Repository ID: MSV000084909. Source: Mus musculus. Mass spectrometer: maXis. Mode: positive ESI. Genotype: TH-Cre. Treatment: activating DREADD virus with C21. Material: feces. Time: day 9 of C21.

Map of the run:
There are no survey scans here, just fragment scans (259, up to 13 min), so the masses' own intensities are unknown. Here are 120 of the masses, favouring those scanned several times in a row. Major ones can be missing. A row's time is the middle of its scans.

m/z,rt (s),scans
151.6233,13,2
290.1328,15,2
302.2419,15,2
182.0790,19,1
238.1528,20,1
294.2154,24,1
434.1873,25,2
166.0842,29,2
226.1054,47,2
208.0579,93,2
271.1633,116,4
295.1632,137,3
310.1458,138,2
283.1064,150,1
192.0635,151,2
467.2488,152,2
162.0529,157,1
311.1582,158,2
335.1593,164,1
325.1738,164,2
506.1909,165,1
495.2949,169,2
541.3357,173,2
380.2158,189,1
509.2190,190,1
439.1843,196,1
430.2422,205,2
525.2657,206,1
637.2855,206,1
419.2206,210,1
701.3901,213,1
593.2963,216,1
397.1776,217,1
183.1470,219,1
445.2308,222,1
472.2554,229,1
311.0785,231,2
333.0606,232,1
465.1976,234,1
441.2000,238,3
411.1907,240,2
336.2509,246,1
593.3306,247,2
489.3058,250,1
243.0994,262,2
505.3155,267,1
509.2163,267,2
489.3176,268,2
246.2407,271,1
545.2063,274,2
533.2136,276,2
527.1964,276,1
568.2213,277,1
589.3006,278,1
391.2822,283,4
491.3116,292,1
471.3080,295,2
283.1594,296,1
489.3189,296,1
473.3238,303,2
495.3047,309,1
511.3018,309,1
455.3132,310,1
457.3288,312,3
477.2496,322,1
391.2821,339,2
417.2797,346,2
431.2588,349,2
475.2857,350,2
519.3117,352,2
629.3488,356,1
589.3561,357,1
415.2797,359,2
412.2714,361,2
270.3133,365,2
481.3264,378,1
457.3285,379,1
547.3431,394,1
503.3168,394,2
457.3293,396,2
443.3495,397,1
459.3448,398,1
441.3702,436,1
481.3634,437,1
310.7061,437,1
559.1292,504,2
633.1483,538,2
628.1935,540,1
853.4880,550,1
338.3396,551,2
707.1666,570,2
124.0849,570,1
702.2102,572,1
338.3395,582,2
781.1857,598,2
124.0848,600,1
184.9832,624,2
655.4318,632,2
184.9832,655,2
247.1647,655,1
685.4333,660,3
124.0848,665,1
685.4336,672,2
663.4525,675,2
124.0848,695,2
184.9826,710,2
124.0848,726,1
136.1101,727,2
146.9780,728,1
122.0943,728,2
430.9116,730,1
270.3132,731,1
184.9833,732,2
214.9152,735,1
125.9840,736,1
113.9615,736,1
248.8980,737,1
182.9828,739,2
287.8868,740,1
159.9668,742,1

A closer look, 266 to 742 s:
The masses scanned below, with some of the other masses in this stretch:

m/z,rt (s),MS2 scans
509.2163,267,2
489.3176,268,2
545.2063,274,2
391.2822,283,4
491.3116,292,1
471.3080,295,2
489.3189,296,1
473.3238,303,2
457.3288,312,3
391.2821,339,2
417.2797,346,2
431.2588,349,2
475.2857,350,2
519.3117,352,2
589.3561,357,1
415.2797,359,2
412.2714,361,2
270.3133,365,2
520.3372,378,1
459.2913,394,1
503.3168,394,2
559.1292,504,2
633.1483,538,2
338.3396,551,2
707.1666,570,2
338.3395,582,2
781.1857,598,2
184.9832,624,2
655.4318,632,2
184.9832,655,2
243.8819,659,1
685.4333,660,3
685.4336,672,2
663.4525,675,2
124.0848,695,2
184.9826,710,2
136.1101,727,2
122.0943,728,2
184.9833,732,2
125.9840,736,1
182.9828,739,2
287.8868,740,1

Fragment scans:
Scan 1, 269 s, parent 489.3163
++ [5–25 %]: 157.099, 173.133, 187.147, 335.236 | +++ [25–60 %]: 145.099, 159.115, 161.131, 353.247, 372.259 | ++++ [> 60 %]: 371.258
Low-mass fragments fit 161.131 C12H17+, 159.115 C12H15+.

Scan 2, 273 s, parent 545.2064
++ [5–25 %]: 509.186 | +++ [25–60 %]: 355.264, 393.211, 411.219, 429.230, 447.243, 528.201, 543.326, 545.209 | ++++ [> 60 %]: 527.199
Not annotated.

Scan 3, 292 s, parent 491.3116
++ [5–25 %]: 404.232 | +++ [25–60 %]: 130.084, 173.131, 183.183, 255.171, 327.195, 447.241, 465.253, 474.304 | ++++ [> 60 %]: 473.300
Precursor loses H2O to 473.300. Low-mass fragments fit 173.131 C13H17+.

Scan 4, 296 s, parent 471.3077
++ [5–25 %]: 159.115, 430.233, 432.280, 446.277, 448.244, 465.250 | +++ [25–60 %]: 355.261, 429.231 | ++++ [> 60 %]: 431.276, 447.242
The ion is C29H43O5+. This scan alone may not settle the call. Some main peaks are unassigned, so the spectrum may be mixed.

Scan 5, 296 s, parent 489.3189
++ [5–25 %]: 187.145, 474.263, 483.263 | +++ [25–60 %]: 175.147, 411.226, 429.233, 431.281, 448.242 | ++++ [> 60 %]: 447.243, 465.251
Ion formula probably C29H45O6+. Some main peaks are unassigned, so the spectrum may be mixed.

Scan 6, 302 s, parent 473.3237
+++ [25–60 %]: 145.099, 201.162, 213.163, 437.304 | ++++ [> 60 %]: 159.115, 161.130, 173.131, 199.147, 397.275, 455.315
The ion is C29H45O5+. Estimated probability 1.00.
Assigned peaks: m/z 145.099 C11H13+; m/z 159.115 C12H15+; m/z 161.130 C12H17+; m/z 173.131 C13H17+; m/z 199.147 C15H19+; m/z 201.162 C15H21+; m/z 213.163 C16H21+

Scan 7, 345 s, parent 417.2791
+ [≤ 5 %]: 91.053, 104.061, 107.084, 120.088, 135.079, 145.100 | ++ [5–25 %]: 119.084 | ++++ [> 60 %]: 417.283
Low-mass fragments fit 119.084 C9H11+, 107.084 C8H11+, 91.053 C7H7+.

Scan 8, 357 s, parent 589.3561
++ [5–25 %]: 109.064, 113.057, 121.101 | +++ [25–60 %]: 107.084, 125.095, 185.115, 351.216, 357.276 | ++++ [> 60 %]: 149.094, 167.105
Low-mass fragments fit 121.101 C9H13+, 109.064 C7H9O+, 107.084 C8H11+. Tentative formulas, best first: C31H49N4O7+ 0.12.

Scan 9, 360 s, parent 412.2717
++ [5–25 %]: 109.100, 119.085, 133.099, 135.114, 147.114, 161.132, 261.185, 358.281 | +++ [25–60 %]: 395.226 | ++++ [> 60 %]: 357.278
Low-mass fragments fit 109.100 C8H13+.

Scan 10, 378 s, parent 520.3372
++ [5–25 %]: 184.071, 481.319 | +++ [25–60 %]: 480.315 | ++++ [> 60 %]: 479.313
The ion is C26H51NO7P+. This scan alone may not settle the call.

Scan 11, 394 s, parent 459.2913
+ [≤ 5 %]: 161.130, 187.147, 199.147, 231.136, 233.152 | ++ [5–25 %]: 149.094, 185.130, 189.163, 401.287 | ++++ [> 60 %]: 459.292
Low-mass fragments fit 161.130 C12H17+.

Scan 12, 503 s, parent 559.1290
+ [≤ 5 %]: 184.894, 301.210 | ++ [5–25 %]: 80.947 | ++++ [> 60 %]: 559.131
Reads as siloxane background ion. This scan alone may not settle the call. Estimated probability 0.93.

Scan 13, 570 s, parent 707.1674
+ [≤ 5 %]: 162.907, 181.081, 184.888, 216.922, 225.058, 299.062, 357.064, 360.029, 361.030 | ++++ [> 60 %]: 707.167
Reads as siloxane background ion. This scan alone may not settle the call. Estimated probability 0.93.

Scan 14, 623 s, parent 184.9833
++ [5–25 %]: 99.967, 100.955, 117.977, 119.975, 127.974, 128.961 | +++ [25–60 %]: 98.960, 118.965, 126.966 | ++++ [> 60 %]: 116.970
Reads as inorganic or metal-containing ion. Estimated probability 0.80.

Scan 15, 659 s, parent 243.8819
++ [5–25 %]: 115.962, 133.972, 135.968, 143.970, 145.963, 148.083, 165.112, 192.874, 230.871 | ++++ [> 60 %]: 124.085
No annotation.

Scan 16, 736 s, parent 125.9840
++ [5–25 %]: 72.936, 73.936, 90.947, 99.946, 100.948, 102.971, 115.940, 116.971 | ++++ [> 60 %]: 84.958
Reads as inorganic or metal-containing ion. This scan alone may not settle the call. Estimated probability 0.72.

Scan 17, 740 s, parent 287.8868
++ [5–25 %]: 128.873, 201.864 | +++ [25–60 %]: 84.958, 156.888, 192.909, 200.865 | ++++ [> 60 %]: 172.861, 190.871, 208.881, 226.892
Reads as inorganic or metal-containing ion. Estimated probability 0.80.

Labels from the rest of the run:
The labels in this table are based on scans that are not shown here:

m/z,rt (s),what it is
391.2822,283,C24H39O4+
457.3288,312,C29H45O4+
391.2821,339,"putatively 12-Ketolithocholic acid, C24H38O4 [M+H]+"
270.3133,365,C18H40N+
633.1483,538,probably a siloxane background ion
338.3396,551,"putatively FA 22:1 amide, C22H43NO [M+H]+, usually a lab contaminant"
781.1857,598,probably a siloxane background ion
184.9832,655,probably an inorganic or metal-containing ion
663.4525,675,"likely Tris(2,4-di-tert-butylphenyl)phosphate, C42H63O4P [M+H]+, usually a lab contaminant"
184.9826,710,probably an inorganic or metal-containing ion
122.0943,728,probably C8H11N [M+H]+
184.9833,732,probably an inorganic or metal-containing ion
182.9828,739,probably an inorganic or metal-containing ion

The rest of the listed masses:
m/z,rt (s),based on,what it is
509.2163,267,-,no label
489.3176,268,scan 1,no label
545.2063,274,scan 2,no label
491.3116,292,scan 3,no label
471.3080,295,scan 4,probably C29H43O5+ (the spectrum may be mixed)
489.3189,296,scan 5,tentatively C29H45O6+ (the spectrum may be mixed)
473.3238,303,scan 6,C29H45O5+
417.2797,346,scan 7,no label
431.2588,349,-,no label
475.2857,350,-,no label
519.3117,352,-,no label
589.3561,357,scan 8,no label
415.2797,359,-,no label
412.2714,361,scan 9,no label
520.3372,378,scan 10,probably C26H51NO7P+
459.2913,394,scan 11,no label
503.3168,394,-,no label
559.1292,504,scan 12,probably a siloxane background ion
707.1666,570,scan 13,probably a siloxane background ion
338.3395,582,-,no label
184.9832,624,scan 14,probably an inorganic or metal-containing ion
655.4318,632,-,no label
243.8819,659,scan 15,no label
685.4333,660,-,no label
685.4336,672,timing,"probably [M+Na]+ of the molecule that gives 663.4525 (likely Tris(2,4-di-tert-butylphenyl)phosphate), usually a lab contaminant"
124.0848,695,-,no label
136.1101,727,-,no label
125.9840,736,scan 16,probably an inorganic or metal-containing ion
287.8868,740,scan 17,probably an inorganic or metal-containing ion

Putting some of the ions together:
- At 675 s, 2 masses probably come from one molecule, likely Tris(2,4-di-tert-butylphenyl)phosphate (C42H63O4P), usually a lab contaminant: 663.4525 [M+H]+ and 685.4336 [M+Na]+.